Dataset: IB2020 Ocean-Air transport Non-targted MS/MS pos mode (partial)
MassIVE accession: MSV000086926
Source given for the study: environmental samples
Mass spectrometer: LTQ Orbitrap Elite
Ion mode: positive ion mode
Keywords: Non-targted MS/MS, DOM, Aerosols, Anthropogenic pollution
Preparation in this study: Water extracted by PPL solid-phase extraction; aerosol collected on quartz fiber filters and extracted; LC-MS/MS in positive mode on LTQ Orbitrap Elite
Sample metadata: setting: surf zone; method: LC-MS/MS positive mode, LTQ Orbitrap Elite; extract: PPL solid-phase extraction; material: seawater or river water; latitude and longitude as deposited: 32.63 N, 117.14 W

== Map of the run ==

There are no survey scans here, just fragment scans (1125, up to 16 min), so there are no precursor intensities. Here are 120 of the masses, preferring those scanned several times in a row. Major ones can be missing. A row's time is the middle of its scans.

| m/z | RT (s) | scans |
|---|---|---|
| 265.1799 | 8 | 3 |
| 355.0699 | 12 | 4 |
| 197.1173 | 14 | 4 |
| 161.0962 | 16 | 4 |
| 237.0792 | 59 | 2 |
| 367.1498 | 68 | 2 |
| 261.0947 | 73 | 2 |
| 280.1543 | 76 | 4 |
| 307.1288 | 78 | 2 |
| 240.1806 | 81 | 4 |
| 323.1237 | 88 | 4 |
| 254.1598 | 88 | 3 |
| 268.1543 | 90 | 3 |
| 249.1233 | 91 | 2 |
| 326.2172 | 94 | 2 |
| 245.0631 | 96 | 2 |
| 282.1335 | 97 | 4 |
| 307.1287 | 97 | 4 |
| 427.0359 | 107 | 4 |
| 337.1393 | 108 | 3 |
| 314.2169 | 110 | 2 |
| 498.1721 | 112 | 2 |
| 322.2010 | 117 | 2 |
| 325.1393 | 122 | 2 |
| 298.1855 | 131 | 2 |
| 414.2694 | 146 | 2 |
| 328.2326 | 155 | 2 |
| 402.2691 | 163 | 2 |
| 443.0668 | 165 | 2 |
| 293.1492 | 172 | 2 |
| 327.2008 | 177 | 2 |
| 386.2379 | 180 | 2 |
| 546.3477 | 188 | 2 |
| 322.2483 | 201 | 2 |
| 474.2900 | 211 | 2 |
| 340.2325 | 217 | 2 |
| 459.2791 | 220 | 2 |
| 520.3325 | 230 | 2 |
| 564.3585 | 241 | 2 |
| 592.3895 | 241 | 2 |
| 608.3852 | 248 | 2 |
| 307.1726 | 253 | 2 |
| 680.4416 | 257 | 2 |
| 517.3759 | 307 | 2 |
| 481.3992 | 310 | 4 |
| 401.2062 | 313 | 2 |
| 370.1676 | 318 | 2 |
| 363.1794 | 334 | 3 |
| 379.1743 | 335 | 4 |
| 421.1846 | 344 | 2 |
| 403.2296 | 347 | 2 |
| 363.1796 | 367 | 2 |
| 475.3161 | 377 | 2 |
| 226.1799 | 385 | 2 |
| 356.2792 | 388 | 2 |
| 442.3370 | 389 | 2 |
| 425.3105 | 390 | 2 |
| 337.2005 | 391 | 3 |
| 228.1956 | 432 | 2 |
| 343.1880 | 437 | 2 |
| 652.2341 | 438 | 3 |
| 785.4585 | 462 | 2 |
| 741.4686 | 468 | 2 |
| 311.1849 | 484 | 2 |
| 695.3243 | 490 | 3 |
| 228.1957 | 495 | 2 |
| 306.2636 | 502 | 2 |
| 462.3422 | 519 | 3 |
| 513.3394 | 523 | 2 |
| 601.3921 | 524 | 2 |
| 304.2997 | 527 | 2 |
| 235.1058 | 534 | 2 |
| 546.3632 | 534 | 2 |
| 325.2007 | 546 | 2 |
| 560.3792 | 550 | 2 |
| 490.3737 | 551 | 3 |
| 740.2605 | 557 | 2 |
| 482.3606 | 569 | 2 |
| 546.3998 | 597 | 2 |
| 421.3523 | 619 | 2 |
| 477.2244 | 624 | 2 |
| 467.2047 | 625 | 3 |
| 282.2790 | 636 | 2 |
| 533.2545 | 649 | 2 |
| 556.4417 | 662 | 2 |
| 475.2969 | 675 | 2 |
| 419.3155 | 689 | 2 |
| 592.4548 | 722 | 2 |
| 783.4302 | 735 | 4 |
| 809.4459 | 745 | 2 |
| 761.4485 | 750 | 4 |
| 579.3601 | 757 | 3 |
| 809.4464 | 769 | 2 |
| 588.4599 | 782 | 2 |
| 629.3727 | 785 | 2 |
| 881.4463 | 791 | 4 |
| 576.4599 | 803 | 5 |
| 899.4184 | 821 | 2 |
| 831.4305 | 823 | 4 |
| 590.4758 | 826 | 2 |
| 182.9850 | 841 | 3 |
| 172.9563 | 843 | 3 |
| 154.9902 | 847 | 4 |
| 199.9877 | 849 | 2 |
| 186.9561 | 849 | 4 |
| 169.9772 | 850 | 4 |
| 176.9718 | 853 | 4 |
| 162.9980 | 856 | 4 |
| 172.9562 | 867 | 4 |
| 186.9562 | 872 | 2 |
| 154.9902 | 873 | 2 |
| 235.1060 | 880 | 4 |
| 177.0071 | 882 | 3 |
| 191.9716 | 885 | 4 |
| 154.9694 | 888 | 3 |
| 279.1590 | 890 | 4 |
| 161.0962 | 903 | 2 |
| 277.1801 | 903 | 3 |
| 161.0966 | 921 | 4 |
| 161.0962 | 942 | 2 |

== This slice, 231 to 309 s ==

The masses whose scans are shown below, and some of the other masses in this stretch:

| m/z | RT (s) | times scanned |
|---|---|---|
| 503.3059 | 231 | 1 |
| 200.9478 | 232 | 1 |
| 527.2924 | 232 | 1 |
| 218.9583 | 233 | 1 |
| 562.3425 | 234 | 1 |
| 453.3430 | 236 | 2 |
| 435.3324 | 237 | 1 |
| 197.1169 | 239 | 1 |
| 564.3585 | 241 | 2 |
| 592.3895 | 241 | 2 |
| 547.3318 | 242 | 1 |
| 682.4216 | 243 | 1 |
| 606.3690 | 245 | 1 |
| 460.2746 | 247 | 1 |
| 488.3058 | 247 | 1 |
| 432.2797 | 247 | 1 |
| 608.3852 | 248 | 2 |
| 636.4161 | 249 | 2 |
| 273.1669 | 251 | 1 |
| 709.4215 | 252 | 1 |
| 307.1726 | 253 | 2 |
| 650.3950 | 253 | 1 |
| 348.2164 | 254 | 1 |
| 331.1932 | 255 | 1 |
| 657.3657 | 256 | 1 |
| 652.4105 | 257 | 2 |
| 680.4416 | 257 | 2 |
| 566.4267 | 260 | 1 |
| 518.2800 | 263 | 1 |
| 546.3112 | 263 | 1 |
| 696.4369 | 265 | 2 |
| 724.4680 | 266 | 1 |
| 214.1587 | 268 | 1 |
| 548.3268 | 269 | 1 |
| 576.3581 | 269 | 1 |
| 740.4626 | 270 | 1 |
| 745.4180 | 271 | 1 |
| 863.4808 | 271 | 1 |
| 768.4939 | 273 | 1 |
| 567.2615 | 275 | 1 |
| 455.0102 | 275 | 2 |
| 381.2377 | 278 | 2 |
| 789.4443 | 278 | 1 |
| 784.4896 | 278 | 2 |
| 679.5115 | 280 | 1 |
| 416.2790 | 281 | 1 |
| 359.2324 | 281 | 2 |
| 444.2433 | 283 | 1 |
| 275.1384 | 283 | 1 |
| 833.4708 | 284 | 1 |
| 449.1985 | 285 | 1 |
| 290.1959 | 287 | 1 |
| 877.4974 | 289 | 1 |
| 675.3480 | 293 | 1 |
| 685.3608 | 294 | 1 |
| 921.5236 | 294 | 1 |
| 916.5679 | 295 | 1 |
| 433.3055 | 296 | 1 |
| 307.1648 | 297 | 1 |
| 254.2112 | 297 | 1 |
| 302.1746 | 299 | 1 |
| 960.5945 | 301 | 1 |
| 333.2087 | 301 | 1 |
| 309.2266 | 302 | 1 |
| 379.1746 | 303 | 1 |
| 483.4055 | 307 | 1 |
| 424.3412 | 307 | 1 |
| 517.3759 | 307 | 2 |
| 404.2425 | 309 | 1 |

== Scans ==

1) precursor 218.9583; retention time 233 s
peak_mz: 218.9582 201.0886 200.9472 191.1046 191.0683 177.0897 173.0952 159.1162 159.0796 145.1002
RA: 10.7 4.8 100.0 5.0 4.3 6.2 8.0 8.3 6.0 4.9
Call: Precursor loses H2O to 200.9472.

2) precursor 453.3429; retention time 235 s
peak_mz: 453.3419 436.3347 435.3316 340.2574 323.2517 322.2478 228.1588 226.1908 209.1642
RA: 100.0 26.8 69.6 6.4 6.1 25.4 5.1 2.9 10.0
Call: Fragments: 435.3316 C24H43N4O3+, 322.2478 C18H32N3O2+. Tentatively O=C1CCCCCNC(=O)CCCCCNC(=O)CCCCCNC(=O)CCCCCN1 (C24H44N4O4, [M+H]+). (p = 0.65). Likely class: Lactams.
Structure candidates for C24H44N4O4 [M+H]+, most likely first:
  O=C1CCCCCNC(=O)CCCCCNC(=O)CCCCCNC(=O)CCCCCN1 (65%)
  none of these (35%)

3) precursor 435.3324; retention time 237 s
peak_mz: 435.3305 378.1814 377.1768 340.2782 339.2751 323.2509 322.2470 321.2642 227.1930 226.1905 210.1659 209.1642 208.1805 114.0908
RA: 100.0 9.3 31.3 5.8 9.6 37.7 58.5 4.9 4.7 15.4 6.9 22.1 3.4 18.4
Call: Appears at about the same time as scan 2, and together they fit one molecule, C24H44N4O4, as [M+H]+ there and [M+H-H2O]+ here. The ion is then C24H43N4O3+.

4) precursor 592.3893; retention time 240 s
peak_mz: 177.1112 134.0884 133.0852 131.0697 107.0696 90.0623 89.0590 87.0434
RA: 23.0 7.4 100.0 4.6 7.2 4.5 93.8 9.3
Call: Ion C26H58NO13+, likely [M+NH4]+ of C26H54O13; structure open. (p = 0.77). Likely class: Organooxygen compounds.
Structure candidates for C26H54O13 [M+NH4]+, most likely first:
  CCOCCOCCOCCOCCOCCOCCOCCOCCOCCOCCOCCOCCO (43%)
  OCCOCCOCCOCCOCCOCCCCOCCOCCOCCOCCOCCOCCO (5%)
  none of these (52%)

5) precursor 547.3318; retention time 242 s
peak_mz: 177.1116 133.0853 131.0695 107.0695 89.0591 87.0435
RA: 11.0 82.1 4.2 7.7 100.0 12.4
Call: Assigned product ions: 133.0853 C6H13O3+, 89.0591 C4H9O2+, 87.0435 C4H7O2+. Likely dodecaethylene glycol, OCCOCCOCCOCCOCCOCCOCCOCCOCCOCCOCCOCCO (C24H50O13, [M+H]+). (p = 0.84). Likely class: Organooxygen compounds.
Structure candidates for C24H50O13 [M+H]+, most likely first:
  dodecaethylene glycol, OCCOCCOCCOCCOCCOCCOCCOCCOCCOCCOCCOCCO (84%)
  none of these (16%)

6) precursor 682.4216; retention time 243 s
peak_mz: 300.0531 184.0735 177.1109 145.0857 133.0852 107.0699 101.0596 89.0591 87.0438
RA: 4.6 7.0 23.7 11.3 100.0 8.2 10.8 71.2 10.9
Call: Peaks explained: 177.1109 C8H17O4+, 145.0857 C7H13O3+, 133.0852 C6H13O3+, 101.0596 C5H9O2+, 89.0591 C4H9O2+, 87.0438 C4H7O2+. Ion C29H64NO16+, likely [M+NH4]+ of C29H60O16; structure open. (p = 0.79).
Structure candidates for C29H60O16 [M+NH4]+, most likely first:
  OCCOCCOCCOCCOCCOCCOCCOCC(O)COCCOCCOCCOCCOCCOCCO (in silico) (9%)
  COC(O)COCCOCCOCCOCCOCCOCCOCCOCCOCCOCCOCCOCCOCCO (5%)
  OCCOCCOCCOCCOCCOCCOCC(O)CC(O)COCCOCCOCCOCCOCCOCCO (in silico) (3%)
  none of these (83%)

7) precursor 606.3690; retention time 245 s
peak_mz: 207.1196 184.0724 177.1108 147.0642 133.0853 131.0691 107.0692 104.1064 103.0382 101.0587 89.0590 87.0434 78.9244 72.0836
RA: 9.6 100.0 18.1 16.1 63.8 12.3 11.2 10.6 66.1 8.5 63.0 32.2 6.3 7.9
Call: Fragments with one fitting formula: 133.0853 C6H13O3+, 104.1064 C5H14NO+, 103.0382 C4H7O3+, 89.0590 C4H9O2+, 87.0434 C4H7O2+.

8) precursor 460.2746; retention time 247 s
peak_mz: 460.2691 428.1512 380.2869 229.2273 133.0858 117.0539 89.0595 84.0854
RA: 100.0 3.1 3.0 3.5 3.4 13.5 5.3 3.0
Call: Fragments with one fitting formula: 133.0858 C6H13O3+, 117.0539 C5H9O3+, 89.0595 C4H9O2+.

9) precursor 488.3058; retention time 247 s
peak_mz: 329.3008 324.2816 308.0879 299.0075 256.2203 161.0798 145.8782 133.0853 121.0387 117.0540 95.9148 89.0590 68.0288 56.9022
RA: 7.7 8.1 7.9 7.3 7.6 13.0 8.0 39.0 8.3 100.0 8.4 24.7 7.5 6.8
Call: Ion C21H46NO11+, likely [M+NH4]+ of C21H42O11; structure open. This scan alone may not settle the call. (p = 0.87).
Structure candidates for C21H42O11 [M+NH4]+, most likely first:
  CCOC(=O)CCOCCOCCOCCOCCOCCOCCOCCOCCO (10%)
  CCOCCOCCOCCOCCOCCOCCOCCOCCOCC(=O)OC (10%)
  none of these (80%)

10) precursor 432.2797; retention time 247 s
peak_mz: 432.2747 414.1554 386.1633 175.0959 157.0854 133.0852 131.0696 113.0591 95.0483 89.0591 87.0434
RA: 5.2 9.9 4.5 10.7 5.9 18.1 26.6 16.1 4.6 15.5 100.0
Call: Tentatively Nonaethylene glycol, OCCOCCOCCOCCOCCOCCOCCOCCOCCO (C18H38O10, [M+NH4]+). (p = 0.61). Likely class: Organooxygen compounds.
Structure candidates for C18H38O10 [M+NH4]+, most likely first:
  Nonaethylene glycol, OCCOCCOCCOCCOCCOCCOCCOCCOCCO (61%)
  none of these (39%)

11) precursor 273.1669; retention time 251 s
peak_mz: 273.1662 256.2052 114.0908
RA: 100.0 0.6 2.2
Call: The ion is C12H26NaO5+. This ion alone may not settle the call.

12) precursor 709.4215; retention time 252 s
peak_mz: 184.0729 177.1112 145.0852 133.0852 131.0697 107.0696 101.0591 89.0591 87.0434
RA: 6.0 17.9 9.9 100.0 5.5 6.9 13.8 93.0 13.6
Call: Best ion formula, uncertain: C31H65O17+. This ion alone may not settle the call. (p = 0.72)

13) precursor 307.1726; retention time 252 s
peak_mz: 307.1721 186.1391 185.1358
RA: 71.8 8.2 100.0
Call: Formula candidates: C18H27O2S+ 0.84. If right, neutral C18H26O2S, [M+H]+.

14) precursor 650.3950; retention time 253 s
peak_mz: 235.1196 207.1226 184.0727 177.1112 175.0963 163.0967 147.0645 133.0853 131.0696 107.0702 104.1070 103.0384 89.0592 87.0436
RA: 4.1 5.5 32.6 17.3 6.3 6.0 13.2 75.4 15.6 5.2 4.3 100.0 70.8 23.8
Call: Formula candidates: C28H60NO15+ 0.52. If right, neutral C28H56O15, [M+NH4]+. If C28H60NO15+: fragments: 133.0853 C6H13O3+, 103.0384 C4H7O3+, 89.0592 C4H9O2+.

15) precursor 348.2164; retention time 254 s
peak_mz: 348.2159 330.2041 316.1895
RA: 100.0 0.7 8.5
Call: Assigned product ions: 330.2041 C20H28NO3+, 316.1895 C19H26NO3+. Ion C20H30NO4+, likely [M+H]+ of C20H29NO4; structure open. (p = 0.84)

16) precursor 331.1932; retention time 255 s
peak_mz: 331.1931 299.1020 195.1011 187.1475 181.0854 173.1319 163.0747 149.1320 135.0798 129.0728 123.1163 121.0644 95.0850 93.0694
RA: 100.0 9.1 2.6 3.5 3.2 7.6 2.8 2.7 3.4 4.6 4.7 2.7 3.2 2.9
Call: Fragments with one fitting formula: 173.1319 C13H17+, 149.1320 C11H17+, 123.1163 C9H15+, 95.0850 C7H11+, 93.0694 C7H9+.

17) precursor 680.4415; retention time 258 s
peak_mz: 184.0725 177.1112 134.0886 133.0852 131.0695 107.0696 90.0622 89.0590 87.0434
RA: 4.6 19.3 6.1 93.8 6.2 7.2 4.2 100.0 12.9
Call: Assigned ions: 133.0852 C6H13O3+, 89.0590 C4H9O2+. Ion C30H66NO15+, likely [M+NH4]+ of C30H62O15; structure open. (p = 0.87). Likely class: Organooxygen compounds.
Structure candidates for C30H62O15 [M+NH4]+, most likely first:
  CCOCCOCCOCCOCCOCCOCCOCCOCCOCCOCCOCCOCCOCCOCCO (43%)
  OCCOCCOCCOCCOCCOCCOCCCCOCCOCCOCCOCCOCCOCCOCCO (17%)
  none of these (40%)

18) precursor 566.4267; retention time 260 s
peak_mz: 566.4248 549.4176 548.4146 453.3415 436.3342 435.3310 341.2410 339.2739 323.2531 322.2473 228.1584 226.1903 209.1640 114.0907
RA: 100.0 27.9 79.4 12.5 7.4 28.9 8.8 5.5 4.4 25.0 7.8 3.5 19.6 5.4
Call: Peaks explained: 548.4146 C30H54N5O4+, 435.3310 C24H43N4O3+. Ion C30H56N5O5+, likely [M+H]+ of C30H55N5O5; structure open. (p = 0.85).
Structure candidates for C30H55N5O5 [M+H]+, most likely first:
  O=C1CCCCCNC(=O)CCCCCNC(=O)CCCCCNC(=O)CCCCCNC(=O)CCCCCN1 (45%)
  none of these (55%)

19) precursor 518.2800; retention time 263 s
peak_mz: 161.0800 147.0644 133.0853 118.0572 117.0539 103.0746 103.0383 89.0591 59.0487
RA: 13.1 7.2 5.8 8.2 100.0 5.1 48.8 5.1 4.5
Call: Fragments: 161.0800 C7H13O4+, 117.0539 C5H9O3+, 103.0383 C4H7O3+. Tentatively COC(=O)COCCOCCOCCOCCOCCOCCOCCOCCOCC(=O)O (C21H40O13, [M+NH4]+). (p = 0.66). Likely class: Carboxylic acids and derivatives.
Structure candidates for C21H40O13 [M+NH4]+, most likely first:
  COC(=O)COCCOCCOCCOCCOCCOCCOCCOCCOCC(=O)O (66%)
  none of these (34%)

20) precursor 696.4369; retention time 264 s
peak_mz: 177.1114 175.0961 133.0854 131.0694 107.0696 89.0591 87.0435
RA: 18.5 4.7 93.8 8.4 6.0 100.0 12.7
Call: Peaks explained: 177.1114 C8H17O4+, 133.0854 C6H13O3+, 89.0591 C4H9O2+. Likely HO-PEG15-OH, OCCOCCOCCOCCOCCOCCOCCOCCOCCOCCOCCOCCOCCOCCOCCO (C30H62O16, [M+NH4]+). (p = 0.89). Likely class: Organooxygen compounds.
Structure candidates for C30H62O16 [M+NH4]+, most likely first:
  HO-PEG15-OH, OCCOCCOCCOCCOCCOCCOCCOCCOCCOCCOCCOCCOCCOCCOCCO (89%)
  none of these (11%)

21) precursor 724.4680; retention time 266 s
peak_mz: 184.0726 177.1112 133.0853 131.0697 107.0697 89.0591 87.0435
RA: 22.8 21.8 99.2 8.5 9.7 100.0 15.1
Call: Peaks explained: 133.0853 C6H13O3+, 89.0591 C4H9O2+. Best ion formula, uncertain: C32H70NO16+. (p = 0.59).
Structure candidates for C32H66O16 [M+NH4]+, most likely first:
  OCCOCCOCCOCCOCCOCCOCCOCCCCOCCOCCOCCOCCOCCOCCOCCO (in silico) (11%)
  CCOCCOCCOCCOCCOCCOCCOCCOCCOCCOCCOCCOCCOCCOCCOCCO (4%)
  none of these (85%)

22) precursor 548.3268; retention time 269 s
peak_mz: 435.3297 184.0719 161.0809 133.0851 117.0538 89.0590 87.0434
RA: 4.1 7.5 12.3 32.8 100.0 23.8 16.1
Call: Likely COC(=O)COCCOCCOCCOCCOCCOCCOCCOCCOCCOCCO (C23H46O13, [M+NH4]+). (p = 0.73). Likely class: Carboxylic acids and derivatives.
Structure candidates for C23H46O13 [M+NH4]+, most likely first:
  COC(=O)COCCOCCOCCOCCOCCOCCOCCOCCOCCOCCO (73%)
  O=C(O)CCOCCOCCOCCOCCOCCOCCOCCOCCOCCOCCO (4%)
  none of these (23%)

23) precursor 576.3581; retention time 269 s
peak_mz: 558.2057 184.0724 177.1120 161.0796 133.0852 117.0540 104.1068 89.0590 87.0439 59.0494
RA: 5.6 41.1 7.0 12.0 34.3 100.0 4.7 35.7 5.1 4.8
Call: Fragments with one fitting formula: 133.0852 C6H13O3+, 117.0540 C5H9O3+, 89.0590 C4H9O2+, 87.0439 C4H7O2+.

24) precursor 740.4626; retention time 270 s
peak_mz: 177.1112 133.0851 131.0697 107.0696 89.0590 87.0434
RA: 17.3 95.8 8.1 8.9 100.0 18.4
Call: Peaks explained: 133.0851 C6H13O3+, 89.0590 C4H9O2+, 87.0434 C4H7O2+. Likely HO-PEG16-OH, OCCOCCOCCOCCOCCOCCOCCOCCOCCOCCOCCOCCOCCOCCOCCOCCO (C32H66O17, [M+NH4]+). (p = 0.84). Likely class: Organooxygen compounds.
Structure candidates for C32H66O17 [M+NH4]+, most likely first:
  HO-PEG16-OH, OCCOCCOCCOCCOCCOCCOCCOCCOCCOCCOCCOCCOCCOCCOCCOCCO (84%)
  none of these (16%)

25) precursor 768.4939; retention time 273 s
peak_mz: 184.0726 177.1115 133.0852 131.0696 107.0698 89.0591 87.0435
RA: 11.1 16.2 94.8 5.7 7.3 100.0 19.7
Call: Fragments: 133.0852 C6H13O3+, 89.0591 C4H9O2+, 87.0435 C4H7O2+. Ion C34H74NO17+, likely [M+NH4]+ of C34H70O17; structure open. (p = 0.89). Likely class: Organooxygen compounds.
Structure candidates for C34H70O17 [M+NH4]+, most likely first:
  CCC(CO)(COCCOCCOCCOCCOCCOCCOCCO)COCCOCCOCCOCCOCCOCCOCCO (in silico) (7%)
  CCC(COCCOCCOCCOCCO)(COCCOCCOCCOCCOCCO)COCCOCCOCCOCCOCCO (in silico) (4%)
  none of these (89%)

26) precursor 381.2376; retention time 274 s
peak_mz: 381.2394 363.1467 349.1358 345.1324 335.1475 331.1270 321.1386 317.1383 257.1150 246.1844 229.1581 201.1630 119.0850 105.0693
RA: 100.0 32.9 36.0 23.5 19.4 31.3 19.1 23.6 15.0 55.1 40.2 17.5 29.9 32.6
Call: Fragments with one fitting formula: 119.0850 C9H11+, 105.0693 C8H9+.

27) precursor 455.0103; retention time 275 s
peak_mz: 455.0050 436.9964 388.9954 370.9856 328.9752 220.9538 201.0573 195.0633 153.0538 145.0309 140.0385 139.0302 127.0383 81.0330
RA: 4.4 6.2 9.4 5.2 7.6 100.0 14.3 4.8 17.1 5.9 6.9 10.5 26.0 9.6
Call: Fragments with one fitting formula: 153.0538 C8H9O3+, 127.0383 C6H7O3+, 81.0330 C5H5O+.

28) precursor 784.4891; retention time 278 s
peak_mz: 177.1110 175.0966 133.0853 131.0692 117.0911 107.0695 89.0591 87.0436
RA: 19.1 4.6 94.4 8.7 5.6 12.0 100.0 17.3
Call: Assigned ions: 133.0853 C6H13O3+, 89.0591 C4H9O2+. Likely HO-PEG17-OH, OCCOCCOCCOCCOCCOCCOCCOCCOCCOCCOCCOCCOCCOCCOCCOCCOCCO (C34H70O18, [M+NH4]+). (p = 0.87). Likely class: Organooxygen compounds.
Structure candidates for C34H70O18 [M+NH4]+, most likely first:
  HO-PEG17-OH, OCCOCCOCCOCCOCCOCCOCCOCCOCCOCCOCCOCCOCCOCCOCCOCCOCCO (87%)
  none of these (13%)

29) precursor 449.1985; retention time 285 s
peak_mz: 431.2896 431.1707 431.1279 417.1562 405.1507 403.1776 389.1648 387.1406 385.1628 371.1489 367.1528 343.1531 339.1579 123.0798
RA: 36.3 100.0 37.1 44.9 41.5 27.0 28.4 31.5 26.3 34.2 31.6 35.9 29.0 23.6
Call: Fragments with one fitting formula: 123.0798 C8H11O+.

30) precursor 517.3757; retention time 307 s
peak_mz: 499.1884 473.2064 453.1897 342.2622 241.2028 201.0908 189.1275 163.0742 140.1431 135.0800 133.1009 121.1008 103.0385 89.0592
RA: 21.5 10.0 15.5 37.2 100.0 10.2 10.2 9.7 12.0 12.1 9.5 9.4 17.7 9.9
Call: Fragments with one fitting formula: 140.1431 C9H18N+, 135.0800 C9H11O+, 133.1009 C10H13+, 103.0385 C4H7O3+, 89.0592 C4H9O2+.

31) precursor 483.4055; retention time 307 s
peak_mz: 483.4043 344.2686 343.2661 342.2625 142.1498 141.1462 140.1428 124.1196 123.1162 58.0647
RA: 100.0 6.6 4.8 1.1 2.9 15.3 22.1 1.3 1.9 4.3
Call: Fragments with one fitting formula: 140.1428 C9H18N+, 123.1162 C9H15+, 58.0647 C3H8N+.

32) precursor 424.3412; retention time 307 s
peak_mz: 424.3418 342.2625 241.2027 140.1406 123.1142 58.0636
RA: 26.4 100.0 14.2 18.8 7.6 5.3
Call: Formula candidates: C25H46NO4+ 0.25.

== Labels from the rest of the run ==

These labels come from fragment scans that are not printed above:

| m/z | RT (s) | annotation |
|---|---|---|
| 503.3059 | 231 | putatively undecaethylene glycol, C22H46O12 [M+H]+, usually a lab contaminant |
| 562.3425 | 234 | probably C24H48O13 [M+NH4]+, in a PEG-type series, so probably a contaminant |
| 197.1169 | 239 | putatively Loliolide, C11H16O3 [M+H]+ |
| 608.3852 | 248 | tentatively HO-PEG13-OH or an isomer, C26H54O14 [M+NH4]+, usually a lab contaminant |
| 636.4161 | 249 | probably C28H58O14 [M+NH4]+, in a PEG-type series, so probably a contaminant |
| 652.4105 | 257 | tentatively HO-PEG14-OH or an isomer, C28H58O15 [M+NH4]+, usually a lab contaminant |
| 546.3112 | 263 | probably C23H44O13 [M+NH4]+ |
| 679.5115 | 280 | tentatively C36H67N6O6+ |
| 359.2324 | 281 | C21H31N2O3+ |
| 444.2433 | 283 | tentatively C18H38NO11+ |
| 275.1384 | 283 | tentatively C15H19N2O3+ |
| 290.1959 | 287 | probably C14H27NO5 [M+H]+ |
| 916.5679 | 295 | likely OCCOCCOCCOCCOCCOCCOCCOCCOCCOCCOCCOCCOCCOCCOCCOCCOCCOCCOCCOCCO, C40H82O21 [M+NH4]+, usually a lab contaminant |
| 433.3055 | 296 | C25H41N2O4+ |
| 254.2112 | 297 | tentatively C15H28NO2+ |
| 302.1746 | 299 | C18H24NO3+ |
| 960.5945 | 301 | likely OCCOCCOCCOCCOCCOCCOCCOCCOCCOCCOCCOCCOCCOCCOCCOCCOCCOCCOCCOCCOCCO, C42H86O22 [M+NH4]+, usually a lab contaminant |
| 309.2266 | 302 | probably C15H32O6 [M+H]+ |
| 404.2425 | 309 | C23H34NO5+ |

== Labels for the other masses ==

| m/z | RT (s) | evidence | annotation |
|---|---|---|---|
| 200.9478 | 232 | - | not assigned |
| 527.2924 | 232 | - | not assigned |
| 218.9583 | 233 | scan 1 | not assigned |
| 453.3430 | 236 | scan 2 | tentatively O=C1CCCCCNC(=O)CCCCCNC(=O)CCCCCNC(=O)CCCCCN1, C24H44N4O4 [M+H]+, usually a lab contaminant |
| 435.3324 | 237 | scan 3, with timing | probably [M+H-H2O]+ of the molecule that gives 453.3430 (tentatively O=C1CCCCCNC(=O)CCCCCNC(=O)CCCCCNC(=O)CCCCCN1), usually a lab contaminant |
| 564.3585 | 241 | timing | probably [M+NH4]+ of the molecule that gives 547.3318 (likely dodecaethylene glycol), usually a lab contaminant |
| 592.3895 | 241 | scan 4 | probably C26H54O13 [M+NH4]+, in a PEG-type series, so probably a contaminant |
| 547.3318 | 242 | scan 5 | likely dodecaethylene glycol, C24H50O13 [M+H]+, usually a lab contaminant |
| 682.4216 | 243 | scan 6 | probably C29H60O16 [M+NH4]+ |
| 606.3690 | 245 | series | likely an ethoxylated polymer, in a series with steps of C2H4O |
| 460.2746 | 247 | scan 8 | not assigned |
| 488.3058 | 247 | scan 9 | probably C21H42O11 [M+NH4]+ |
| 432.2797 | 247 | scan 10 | tentatively Nonaethylene glycol, C18H38O10 [M+NH4]+, usually a lab contaminant |
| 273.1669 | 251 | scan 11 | probably C12H26NaO5+ |
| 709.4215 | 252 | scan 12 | tentatively C31H65O17+ |
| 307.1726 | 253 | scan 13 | not assigned |
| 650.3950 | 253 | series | likely an ethoxylated polymer, in a series with steps of C2H4O |
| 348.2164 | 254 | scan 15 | probably C20H29NO4 [M+H]+ |
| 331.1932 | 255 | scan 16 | not assigned |
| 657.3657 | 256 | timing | probably [M+Na]+ of the molecule that gives 652.4105 (tentatively HO-PEG14-OH or an isomer), usually a lab contaminant |
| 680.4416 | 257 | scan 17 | probably C30H62O15 [M+NH4]+, in a PEG-type series, so probably a contaminant |
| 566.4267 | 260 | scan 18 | probably C30H55N5O5 [M+H]+ |
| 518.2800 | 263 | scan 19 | tentatively COC(=O)COCCOCCOCCOCCOCCOCCOCCOCCOCC(=O)O, C21H40O13 [M+NH4]+, usually a lab contaminant |
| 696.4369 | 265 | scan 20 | likely HO-PEG15-OH, C30H62O16 [M+NH4]+, usually a lab contaminant |
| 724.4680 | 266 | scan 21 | tentatively C32H70NO16+, in a PEG-type series, so probably a contaminant |
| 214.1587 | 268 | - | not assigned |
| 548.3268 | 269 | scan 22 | likely COC(=O)COCCOCCOCCOCCOCCOCCOCCOCCOCCOCCO, C23H46O13 [M+NH4]+, usually a lab contaminant |
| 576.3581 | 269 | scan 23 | not assigned |
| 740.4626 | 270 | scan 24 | likely HO-PEG16-OH, C32H66O17 [M+NH4]+, usually a lab contaminant |
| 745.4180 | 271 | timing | probably [M+Na]+ of the molecule that gives 740.4626 (likely HO-PEG16-OH), usually a lab contaminant |
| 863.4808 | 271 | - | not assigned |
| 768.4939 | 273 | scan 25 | probably C34H70O17 [M+NH4]+, in a PEG-type series, so probably a contaminant |
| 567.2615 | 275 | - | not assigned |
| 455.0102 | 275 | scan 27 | not assigned |
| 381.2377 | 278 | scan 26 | not assigned |
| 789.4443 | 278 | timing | probably [M+Na]+ of the molecule that gives 784.4896 (likely HO-PEG17-OH), usually a lab contaminant |
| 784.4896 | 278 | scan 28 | likely HO-PEG17-OH, C34H70O18 [M+NH4]+, usually a lab contaminant |
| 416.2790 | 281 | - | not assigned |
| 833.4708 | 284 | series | likely an ethoxylated polymer, in a series with steps of C2H4O |
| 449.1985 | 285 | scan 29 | not assigned |
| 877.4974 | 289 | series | likely an ethoxylated polymer, in a series with steps of C2H4O |
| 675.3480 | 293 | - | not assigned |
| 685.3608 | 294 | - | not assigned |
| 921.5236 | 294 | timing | probably [M+Na]+ of the molecule that gives 916.5679 (C40H82O21), usually a lab contaminant |
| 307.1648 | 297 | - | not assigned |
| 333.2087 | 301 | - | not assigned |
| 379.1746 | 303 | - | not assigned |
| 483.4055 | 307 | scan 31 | not assigned |
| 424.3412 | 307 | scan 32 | not assigned |
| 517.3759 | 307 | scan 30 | not assigned |

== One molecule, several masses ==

- At 236 s, 2 masses probably come from one molecule, tentatively O=C1CCCCCNC(=O)CCCCCNC(=O)CCCCCNC(=O)CCCCCN1 (C24H44N4O4), usually a lab contaminant: 453.3430 [M+H]+ and 435.3324 [M+H-H2O]+.
- At 242 s, 2 masses probably come from one molecule, likely dodecaethylene glycol (C24H50O13), usually a lab contaminant: 547.3318 [M+H]+ and 564.3585 [M+NH4]+.
- At 257 s, 2 masses probably come from one molecule, tentatively HO-PEG14-OH or an isomer (C28H58O15), usually a lab contaminant: 652.4105 [M+NH4]+ and 657.3657 [M+Na]+.
- At 270 s, 2 masses probably come from one molecule, likely HO-PEG16-OH (C32H66O17), usually a lab contaminant: 740.4626 [M+NH4]+ and 745.4180 [M+Na]+.
- At 278 s, 2 masses probably come from one molecule, likely HO-PEG17-OH (C34H70O18), usually a lab contaminant: 784.4896 [M+NH4]+ and 789.4443 [M+Na]+.
- At 295 s, 2 masses probably come from one molecule, likely OCCOCCOCCOCCOCCOCCOCCOCCOCCOCCOCCOCCOCCOCCOCCOCCOCCOCCOCCOCCO (C40H82O21), usually a lab contaminant: 916.5679 [M+NH4]+ and 921.5236 [M+Na]+.